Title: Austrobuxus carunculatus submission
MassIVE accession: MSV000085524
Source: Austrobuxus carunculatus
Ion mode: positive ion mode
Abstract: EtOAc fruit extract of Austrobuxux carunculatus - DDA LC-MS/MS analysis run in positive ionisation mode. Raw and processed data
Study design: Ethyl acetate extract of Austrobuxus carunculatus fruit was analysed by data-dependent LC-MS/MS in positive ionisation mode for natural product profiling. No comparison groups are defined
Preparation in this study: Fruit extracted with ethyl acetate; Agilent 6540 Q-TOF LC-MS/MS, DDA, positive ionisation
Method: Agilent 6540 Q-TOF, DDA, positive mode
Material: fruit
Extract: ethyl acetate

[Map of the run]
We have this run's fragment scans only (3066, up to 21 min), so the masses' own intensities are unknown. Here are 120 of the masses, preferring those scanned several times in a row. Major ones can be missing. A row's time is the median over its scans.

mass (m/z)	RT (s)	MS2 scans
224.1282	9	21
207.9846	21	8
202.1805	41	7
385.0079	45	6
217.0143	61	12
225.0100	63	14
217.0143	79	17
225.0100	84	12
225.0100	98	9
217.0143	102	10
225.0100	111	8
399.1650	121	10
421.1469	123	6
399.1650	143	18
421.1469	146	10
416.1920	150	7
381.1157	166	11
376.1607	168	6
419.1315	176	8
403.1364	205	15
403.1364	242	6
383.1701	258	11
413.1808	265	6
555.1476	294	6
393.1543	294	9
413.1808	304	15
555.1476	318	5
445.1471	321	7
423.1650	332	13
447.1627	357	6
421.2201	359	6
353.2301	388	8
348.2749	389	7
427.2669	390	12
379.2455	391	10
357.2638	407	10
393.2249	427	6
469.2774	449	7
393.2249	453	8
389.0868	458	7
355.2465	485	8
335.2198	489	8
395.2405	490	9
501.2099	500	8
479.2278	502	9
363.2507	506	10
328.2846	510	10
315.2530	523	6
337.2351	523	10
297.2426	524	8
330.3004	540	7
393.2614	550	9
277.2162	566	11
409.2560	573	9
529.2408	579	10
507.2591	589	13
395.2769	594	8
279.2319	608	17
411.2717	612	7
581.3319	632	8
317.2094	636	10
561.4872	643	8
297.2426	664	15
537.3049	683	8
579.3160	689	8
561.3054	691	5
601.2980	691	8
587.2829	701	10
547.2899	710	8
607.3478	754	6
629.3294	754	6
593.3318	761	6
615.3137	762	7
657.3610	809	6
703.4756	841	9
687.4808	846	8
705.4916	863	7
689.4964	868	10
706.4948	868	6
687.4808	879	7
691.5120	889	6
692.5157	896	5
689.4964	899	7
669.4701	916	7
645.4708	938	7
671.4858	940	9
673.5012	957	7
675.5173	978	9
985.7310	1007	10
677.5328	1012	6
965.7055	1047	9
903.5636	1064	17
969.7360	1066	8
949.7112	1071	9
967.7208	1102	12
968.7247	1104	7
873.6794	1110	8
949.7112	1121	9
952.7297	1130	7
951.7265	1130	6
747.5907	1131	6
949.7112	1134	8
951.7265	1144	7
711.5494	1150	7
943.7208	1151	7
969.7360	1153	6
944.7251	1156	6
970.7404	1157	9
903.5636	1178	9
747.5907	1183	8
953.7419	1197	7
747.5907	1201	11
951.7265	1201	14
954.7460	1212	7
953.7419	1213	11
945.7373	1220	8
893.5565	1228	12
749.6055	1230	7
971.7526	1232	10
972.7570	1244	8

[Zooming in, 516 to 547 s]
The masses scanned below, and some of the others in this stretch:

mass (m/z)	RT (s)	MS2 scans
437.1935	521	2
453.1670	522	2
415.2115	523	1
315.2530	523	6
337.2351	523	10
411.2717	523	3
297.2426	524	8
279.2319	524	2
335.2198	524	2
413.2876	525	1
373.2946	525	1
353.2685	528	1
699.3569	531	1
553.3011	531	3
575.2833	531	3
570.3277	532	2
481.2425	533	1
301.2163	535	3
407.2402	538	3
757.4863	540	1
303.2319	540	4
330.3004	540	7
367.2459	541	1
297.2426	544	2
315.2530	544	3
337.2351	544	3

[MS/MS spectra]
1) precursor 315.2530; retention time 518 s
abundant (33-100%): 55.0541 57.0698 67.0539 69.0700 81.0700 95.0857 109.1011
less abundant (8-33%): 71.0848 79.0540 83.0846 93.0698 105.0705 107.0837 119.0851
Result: Likely formula C18H34O4 ([M+H]+, ion C18H35O4+). Confidence 0.88. Likely class: Fatty Acyls.
Annotated peaks:
- 119.0851: C9H11+
- 109.1011: C8H13+
- 105.0705: C8H9+
- 95.0857: C7H11+
- 93.0698: C7H9+
- 83.0846: C6H11+
- 81.0700: C6H9+
- 79.0540: C6H7+
- 71.0848: C5H11+
- 69.0700: C5H9+
- 67.0539: C5H7+
- 57.0698: C4H9+
- 55.0541: C4H7+

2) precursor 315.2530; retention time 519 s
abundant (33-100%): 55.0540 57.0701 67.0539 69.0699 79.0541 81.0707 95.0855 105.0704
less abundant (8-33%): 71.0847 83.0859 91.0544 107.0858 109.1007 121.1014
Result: Likely formula C18H34O4 ([M+H]+, ion C18H35O4+). Confidence 0.87. Likely class: Fatty Acyls.
Annotated peaks:
- 121.1014: C9H13+
- 109.1007: C8H13+
- 107.0858: C8H11+
- 105.0704: C8H9+
- 95.0855: C7H11+
- 91.0544: C7H7+
- 83.0859: C6H11+
- 81.0707: C6H9+
- 79.0541: C6H7+
- 71.0847: C5H11+
- 69.0699: C5H9+
- 67.0539: C5H7+
- 57.0701: C4H9+
- 55.0540: C4H7+

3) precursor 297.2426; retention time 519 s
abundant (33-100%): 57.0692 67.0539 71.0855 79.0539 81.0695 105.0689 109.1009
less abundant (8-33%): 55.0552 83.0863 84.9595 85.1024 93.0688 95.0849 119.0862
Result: Appears at about the same time as scan 1, and together they fit one molecule, C18H34O4, as [M+H]+ there and [M+H-H2O]+ here. That would make the ion C18H33O3+.
Annotated peaks:
- 119.0862: C9H11+
- 109.1009: C8H13+
- 105.0689: C8H9+
- 95.0849: C7H11+
- 93.0688: C7H9+
- 83.0863: C6H11+
- 81.0695: C6H9+
- 79.0539: C6H7+
- 71.0855: C5H11+
- 67.0539: C5H7+
- 57.0692: C4H9+

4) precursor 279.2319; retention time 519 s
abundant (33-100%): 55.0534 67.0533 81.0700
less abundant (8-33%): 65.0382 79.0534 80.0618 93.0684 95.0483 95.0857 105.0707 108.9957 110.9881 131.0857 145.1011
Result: Likely formula C18H30O2 ([M+H]+, ion C18H31O2+). Confidence 0.71. Likely class: Fatty Acyls.
Annotated peaks:
- 145.1011: C11H13+
- 131.0857: C10H11+
- 105.0707: C8H9+
- 95.0857: C7H11+
- 95.0483: C6H7O+
- 81.0700: C6H9+
- 79.0534: C6H7+
- 67.0533: C5H7+
- 65.0382: C5H5+
- 55.0534: C4H7+

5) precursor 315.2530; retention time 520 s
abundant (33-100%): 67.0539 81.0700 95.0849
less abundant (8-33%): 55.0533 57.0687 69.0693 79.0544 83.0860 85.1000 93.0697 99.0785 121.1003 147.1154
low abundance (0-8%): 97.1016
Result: Likely formula C18H34O4 ([M+H]+, ion C18H35O4+). Confidence 0.87. Likely class: Fatty Acyls.
Annotated peaks:
- 121.1003: C9H13+
- 97.1016: C7H13+
- 95.0849: C7H11+
- 93.0697: C7H9+
- 83.0860: C6H11+
- 81.0700: C6H9+
- 79.0544: C6H7+
- 69.0693: C5H9+
- 67.0539: C5H7+
- 55.0533: C4H7+

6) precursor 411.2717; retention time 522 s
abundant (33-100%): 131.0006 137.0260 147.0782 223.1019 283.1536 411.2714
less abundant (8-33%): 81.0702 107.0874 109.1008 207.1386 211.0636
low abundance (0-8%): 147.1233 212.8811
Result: Low-mass fragments fit 109.1008 C8H13+, 81.0702 C6H9+. No formula scored well. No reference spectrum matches.

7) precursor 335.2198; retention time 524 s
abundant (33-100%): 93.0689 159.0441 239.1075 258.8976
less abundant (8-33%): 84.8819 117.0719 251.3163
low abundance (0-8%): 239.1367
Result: Best ion formula, uncertain: C18H32NaO4+.

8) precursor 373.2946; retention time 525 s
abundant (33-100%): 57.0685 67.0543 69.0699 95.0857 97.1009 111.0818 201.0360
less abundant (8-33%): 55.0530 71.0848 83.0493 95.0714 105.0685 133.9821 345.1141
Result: Likely formula C21H40O5 ([M+H]+, ion C21H41O5+). Confidence 0.72.
Annotated peaks:
- 97.1009: C7H13+
- 95.0857: C7H11+
- 83.0493: C5H7O+
- 71.0848: C5H11+
- 69.0699: C5H9+
- 67.0543: C5H7+

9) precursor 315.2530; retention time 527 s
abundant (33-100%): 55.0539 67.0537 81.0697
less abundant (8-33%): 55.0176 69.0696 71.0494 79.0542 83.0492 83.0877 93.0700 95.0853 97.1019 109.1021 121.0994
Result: Likely formula C18H34O4 ([M+H]+, ion C18H35O4+). Confidence 0.88.
Annotated peaks:
- 97.1019: C7H13+
- 95.0853: C7H11+
- 93.0700: C7H9+
- 83.0492: C5H7O+
- 81.0697: C6H9+
- 79.0542: C6H7+
- 71.0494: C4H7O+
- 69.0696: C5H9+
- 67.0537: C5H7+
- 55.0539: C4H7+
- 55.0176: C3H3O+

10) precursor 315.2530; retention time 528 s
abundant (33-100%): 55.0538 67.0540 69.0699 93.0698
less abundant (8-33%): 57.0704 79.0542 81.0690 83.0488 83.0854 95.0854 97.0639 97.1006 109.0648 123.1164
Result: Likely formula C18H34O4 ([M+H]+, ion C18H35O4+). Confidence 0.87. Likely class: Fatty Acyls.
Annotated peaks:
- 123.1164: C9H15+
- 109.0648: C7H9O+
- 97.1006: C7H13+
- 97.0639: C6H9O+
- 95.0854: C7H11+
- 93.0698: C7H9+
- 83.0854: C6H11+
- 83.0488: C5H7O+
- 81.0690: C6H9+
- 79.0542: C6H7+
- 69.0699: C5H9+
- 67.0540: C5H7+
- 57.0704: C4H9+
- 55.0538: C4H7+

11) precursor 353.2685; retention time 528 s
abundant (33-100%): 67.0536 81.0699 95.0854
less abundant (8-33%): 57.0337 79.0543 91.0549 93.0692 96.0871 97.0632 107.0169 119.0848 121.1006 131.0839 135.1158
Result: Likely the lipid MG 18:3 (C21H36O4, [M+H]+). Confidence 0.75.
Annotated peaks:
- 135.1158: C10H15+
- 121.1006: C9H13+
- 119.0848: C9H11+
- 95.0854: C7H11+
- 93.0692: C7H9+
- 91.0549: C7H7+
- 81.0699: C6H9+
- 79.0543: C6H7+
- 67.0536: C5H7+
- 57.0337: C3H5O+

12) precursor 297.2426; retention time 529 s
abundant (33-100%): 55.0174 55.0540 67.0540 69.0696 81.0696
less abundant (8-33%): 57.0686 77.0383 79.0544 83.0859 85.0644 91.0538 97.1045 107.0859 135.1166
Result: Appears at about the same time as scan 1, and together they fit one molecule, C18H34O4, as [M+H]+ there and [M+H-H2O]+ here. Going by this scan only: A weak lead: FA 18:2;O, C18H32O3, [M+H]+. Confidence 0.66.
Annotated peaks:
- 135.1166: C10H15+
- 107.0859: C8H11+
- 91.0538: C7H7+
- 85.0644: C5H9O+
- 83.0859: C6H11+
- 81.0696: C6H9+
- 79.0544: C6H7+
- 77.0383: C6H5+
- 69.0696: C5H9+
- 67.0540: C5H7+
- 55.0540: C4H7+
- 55.0174: C3H3O+

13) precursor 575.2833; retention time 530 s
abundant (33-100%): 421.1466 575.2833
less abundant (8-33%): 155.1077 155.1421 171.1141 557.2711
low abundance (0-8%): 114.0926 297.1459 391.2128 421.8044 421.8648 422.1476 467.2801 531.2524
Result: Best ion formula, uncertain: C29H44NaO10+. Confidence 0.64.
Annotated peaks:
- 575.2833: precursor
- 557.2711: C29H42NaO9+ (loss of H2O)
- 421.1466: C19H26NaO9+
- 297.1459: C17H22NaO3+
- 155.1421: C10H19O+

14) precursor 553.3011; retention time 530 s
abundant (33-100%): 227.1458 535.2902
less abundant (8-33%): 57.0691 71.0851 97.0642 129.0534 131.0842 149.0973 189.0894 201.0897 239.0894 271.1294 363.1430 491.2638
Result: Best ion formula, uncertain: C29H45O10+. A better scan would help confirm this. Confidence 0.82.
Annotated peaks:
- 535.2902: C29H43O9+ (loss of H2O)
- 491.2638: C27H39O8+ (loss of C2H6O2)
- 363.1430: C19H23O7+
- 97.0642: C6H9O+
- 71.0851: C5H11+
- 57.0691: C4H9+

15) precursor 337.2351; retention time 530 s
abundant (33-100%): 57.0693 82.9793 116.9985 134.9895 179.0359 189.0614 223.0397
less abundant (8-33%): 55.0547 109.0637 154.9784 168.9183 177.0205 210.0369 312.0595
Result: This mass peaks at the same time as that of scan 1, and the two masses fit one molecule, C18H34O4, as [M+H]+ there and [M+Na]+ here. The ion is then C18H34NaO4+.

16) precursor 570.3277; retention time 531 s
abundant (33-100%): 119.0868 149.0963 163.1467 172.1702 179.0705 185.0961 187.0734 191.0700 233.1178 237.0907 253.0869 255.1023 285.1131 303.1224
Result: Best ion formula, uncertain: C29H48NO10+. This ion alone may not settle the call.

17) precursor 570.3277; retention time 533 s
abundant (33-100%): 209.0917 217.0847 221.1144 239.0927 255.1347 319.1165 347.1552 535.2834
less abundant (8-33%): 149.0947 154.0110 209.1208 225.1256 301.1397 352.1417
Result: Best ion formula, uncertain: C29H48NO10+. This ion alone may not settle the call.

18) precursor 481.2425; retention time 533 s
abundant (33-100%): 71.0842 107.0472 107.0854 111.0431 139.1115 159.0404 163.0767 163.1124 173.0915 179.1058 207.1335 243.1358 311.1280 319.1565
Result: Low-mass fragments fit 173.0915 C7H13N2O3+, 139.1115 C9H15O+, 107.0854 C8H11+. No formula scored well. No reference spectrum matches.

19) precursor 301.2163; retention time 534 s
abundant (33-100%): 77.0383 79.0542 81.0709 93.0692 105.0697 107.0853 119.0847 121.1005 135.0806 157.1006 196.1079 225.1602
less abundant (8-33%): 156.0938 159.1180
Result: Likely formula C20H28O2 ([M+H]+, ion C20H29O2+). Confidence 0.85.
Possible structures for C20H28O2 [M+H]+ (probability):
- Etynodiol, C#CC1(O)CCC2C3CCC4=CC(O)CCC4C3CCC21C: 0.39
- not listed: 0.61
Annotated peaks:
- 157.1006: C12H13+
- 156.0938: C12H12+•
- 135.0806: C9H11O+
- 121.1005: C9H13+
- 119.0847: C9H11+
- 107.0853: C8H11+
- 105.0697: C8H9+
- 93.0692: C7H9+
- 79.0542: C6H7+
- 77.0383: C6H5+

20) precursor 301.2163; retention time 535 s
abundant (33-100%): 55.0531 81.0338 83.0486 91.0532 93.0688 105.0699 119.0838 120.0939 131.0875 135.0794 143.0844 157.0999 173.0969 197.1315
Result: Ion formula C20H29O2+; adduct and structure open. Confidence 1.00.
Possible structures for C20H28O2 [M+H]+ (probability):
- Norgesterone, C=CC1(O)CCC2C3CCC4=C(CCC(=O)C4)C3CCC21C: 0.17
- Etynodiol, C#CC1(O)CCC2C3CCC4=CC(O)CCC4C3CCC21C: 0.11
- Norvinisterone, C=CC1(O)CCC2C3CCC4=CC(=O)CCC4C3CCC21C: 0.08
- not listed: 0.64
Annotated peaks:
- 197.1315: C15H17+
- 143.0844: C11H11+
- 135.0794: C9H11O+
- 120.0939: C9H12+•
- 105.0699: C8H9+
- 93.0688: C7H9+
- 91.0532: C7H7+
- 83.0486: C5H7O+
- 81.0338: C5H5O+

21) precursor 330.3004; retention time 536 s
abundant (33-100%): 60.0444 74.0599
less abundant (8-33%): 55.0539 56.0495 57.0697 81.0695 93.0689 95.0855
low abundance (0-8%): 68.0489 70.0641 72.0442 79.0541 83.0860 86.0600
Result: Ion formula C19H40NO3+; adduct and structure open. Confidence 1.00.
Annotated peaks:
- 95.0855: C7H11+
- 93.0689: C7H9+
- 86.0600: C4H8NO+
- 83.0860: C6H11+
- 81.0695: C6H9+
- 79.0541: C6H7+
- 74.0599: C3H8NO+
- 72.0442: C3H6NO+
- 70.0641: C4H8N+
- 68.0489: C4H6N+
- 60.0444: C2H6NO+
- 57.0697: C4H9+
- 56.0495: C3H6N+
- 55.0539: C4H7+

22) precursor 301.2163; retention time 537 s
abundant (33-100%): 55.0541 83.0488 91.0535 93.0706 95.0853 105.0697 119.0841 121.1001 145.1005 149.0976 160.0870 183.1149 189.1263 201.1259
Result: Ion formula C20H29O2+; adduct and structure open. Confidence 0.99.
Possible structures for C20H28O2 [M+H]+ (probability):
- Etynodiol, C#CC1(O)CCC2C3CCC4=CC(O)CCC4C3CCC21C: 0.10
- not listed: 0.90
Annotated peaks:
- 189.1263: C13H17O+
- 145.1005: C11H13+
- 121.1001: C9H13+
- 105.0697: C8H9+
- 95.0853: C7H11+
- 93.0706: C7H9+
- 91.0535: C7H7+
- 83.0488: C5H7O+
- 55.0541: C4H7+

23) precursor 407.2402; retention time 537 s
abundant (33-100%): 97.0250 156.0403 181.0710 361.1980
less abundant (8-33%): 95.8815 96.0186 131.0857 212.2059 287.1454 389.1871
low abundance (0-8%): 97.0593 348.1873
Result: Losses from the precursor: C2H6O to 361.1980. Low-mass fragments fit 131.0857 C10H11+, 96.0186 C3H2N3O+. No formula scored well. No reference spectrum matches.

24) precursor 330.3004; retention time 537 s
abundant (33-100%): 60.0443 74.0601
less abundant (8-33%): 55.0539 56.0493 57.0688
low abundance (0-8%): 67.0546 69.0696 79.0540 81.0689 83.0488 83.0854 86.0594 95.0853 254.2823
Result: Ion formula C19H40NO3+; adduct and structure open. Confidence 1.00.
Annotated peaks:
- 95.0853: C7H11+
- 86.0594: C4H8NO+
- 83.0854: C6H11+
- 83.0488: C5H7O+
- 74.0601: C3H8NO+
- 69.0696: C5H9+
- 60.0443: C2H6NO+
- 57.0688: C4H9+
- 56.0493: C3H6N+
- 55.0539: C4H7+

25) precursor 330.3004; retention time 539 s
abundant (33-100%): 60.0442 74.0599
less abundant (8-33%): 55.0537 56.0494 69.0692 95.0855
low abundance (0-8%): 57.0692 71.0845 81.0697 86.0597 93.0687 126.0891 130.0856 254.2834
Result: Ion formula C19H40NO3+; adduct and structure open. Confidence 1.00.
Annotated peaks:
- 130.0856: C6H12NO2+
- 95.0855: C7H11+
- 86.0597: C4H8NO+
- 81.0697: C6H9+
- 74.0599: C3H8NO+
- 71.0845: C5H11+
- 69.0692: C5H9+
- 60.0442: C2H6NO+
- 57.0692: C4H9+
- 56.0494: C3H6N+
- 55.0537: C4H7+

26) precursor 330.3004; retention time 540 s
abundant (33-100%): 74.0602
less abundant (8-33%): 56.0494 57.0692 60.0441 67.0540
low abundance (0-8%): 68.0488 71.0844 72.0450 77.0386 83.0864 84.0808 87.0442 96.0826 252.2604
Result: Ion formula C19H40NO3+; adduct and structure open. Confidence 1.00.
Annotated peaks:
- 74.0602: C3H8NO+
- 68.0488: C4H6N+
- 67.0540: C5H7+
- 60.0441: C2H6NO+
- 57.0692: C4H9+
- 56.0494: C3H6N+

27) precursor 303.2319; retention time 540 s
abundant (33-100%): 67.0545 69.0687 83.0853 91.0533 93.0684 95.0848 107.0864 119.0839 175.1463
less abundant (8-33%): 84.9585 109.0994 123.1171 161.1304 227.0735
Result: Ion formula C20H31O2+; adduct and structure open.

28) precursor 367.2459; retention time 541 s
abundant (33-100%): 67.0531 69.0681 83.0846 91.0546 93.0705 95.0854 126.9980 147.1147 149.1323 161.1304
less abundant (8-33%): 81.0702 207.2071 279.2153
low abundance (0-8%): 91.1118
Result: Best ion formula, uncertain: C19H36NaO5+. Confidence 0.79.
Possible structures for C19H36O5 [M+Na]+ (probability):
- bempedoic acid, CC(C)(CCCCCC(O)CCCCCC(C)(C)C(=O)O)C(=O)O: 0.15
- not listed: 0.85
Annotated peaks:
- 279.2153: C14H31O5+ (loss of C5H5Na)
- 149.1323: C11H17+
- 95.0854: C7H11+
- 93.0705: C7H9+
- 91.0546: C7H7+
- 83.0846: C6H11+
- 81.0702: C6H9+

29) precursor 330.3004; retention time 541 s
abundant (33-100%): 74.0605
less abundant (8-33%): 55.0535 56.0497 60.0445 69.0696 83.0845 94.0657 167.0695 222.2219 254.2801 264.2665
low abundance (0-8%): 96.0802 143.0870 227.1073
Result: Ion formula C19H40NO3+; adduct and structure open. Confidence 1.00.
Annotated peaks:
- 96.0802: C6H10N+
- 94.0657: C6H8N+
- 83.0845: C6H11+
- 74.0605: C3H8NO+
- 69.0696: C5H9+
- 60.0445: C2H6NO+
- 56.0497: C3H6N+
- 55.0535: C4H7+

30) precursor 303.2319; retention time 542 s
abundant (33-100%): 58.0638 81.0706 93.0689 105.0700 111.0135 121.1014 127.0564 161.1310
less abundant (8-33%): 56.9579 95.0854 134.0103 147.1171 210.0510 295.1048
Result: Likely formula C20H30O2 ([M+H]+, ion C20H31O2+). Confidence 0.81.
Possible structures for C20H30O2 [M+H]+ (probability):
- Stenbolone, CC1=CC2(C)C(CCC3C2CCC2(C)C(O)CCC32)CC1=O: 0.21
- Methyl-1-testosterone, CC12C=CC(=O)CC1CCC1C2CCC2(C)C1CCC2(C)O: 0.09
- Metenolone, CC1=CC(=O)CC2CCC3C4CCC(O)C4(C)CCC3C12C: 0.06
- not listed: 0.64
Annotated peaks:
- 147.1171: C11H15+
- 121.1014: C9H13+
- 105.0700: C8H9+
- 95.0854: C7H11+
- 93.0689: C7H9+
- 81.0706: C6H9+

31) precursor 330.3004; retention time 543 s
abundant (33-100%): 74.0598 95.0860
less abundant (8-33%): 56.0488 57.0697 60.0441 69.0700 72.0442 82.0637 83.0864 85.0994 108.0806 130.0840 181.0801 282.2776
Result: Ion formula C19H40NO3+; adduct and structure open. Confidence 1.00.
Annotated peaks:
- 108.0806: C7H10N+
- 95.0860: C7H11+
- 74.0598: C3H8NO+
- 72.0442: C3H6NO+
- 69.0700: C5H9+
- 60.0441: C2H6NO+
- 57.0697: C4H9+
- 56.0488: C3H6N+

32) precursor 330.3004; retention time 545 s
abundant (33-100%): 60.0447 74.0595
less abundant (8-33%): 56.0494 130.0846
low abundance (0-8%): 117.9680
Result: Ion formula C19H40NO3+; adduct and structure open. Confidence 1.00.
Annotated peaks:
- 74.0595: C3H8NO+
- 60.0447: C2H6NO+
- 56.0494: C3H6N+

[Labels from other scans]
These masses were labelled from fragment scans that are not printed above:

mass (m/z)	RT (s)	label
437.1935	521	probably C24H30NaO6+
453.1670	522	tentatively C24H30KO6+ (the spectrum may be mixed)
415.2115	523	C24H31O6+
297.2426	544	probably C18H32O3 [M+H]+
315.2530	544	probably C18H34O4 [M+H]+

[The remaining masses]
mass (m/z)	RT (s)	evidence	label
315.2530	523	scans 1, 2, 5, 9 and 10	probably C18H34O4 [M+H]+
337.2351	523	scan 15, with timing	probably [M+Na]+ of the molecule that gives 315.2530 (C18H34O4)
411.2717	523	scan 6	unknown
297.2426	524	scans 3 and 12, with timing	tentatively FA 18:2;O, C18H32O3 [M+H]+, though it may just be [M+H-H2O]+ of the molecule that gives 315.2530 (C18H34O4)
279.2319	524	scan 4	probably C18H30O2 [M+H]+
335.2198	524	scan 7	tentatively C18H32NaO4+
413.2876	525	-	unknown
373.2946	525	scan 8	probably C21H40O5 [M+H]+
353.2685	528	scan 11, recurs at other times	likely MG 18:3, C21H36O4 [M+H]+ (perhaps background, or a peak's tail)
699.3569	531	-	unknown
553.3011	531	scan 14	tentatively C29H45O10+
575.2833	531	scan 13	tentatively C29H44NaO10+
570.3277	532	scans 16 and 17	tentatively C29H48NO10+
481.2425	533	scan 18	unknown
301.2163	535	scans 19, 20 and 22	probably C20H28O2 [M+H]+
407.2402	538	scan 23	unknown
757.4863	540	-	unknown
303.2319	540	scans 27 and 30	probably C20H30O2 [M+H]+
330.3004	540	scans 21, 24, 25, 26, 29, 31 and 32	C19H40NO3+
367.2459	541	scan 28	tentatively C19H36NaO5+
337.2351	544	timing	probably [M+Na]+ of the molecule that gives 315.2530 (C18H34O4)

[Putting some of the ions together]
- At 523 s, 2 masses probably come from one molecule, C18H34O4: 315.2530 [M+H]+ and 337.2351 [M+Na]+.
- At 544 s, 2 masses probably come from one molecule, C18H34O4: 315.2530 [M+H]+ and 337.2351 [M+Na]+.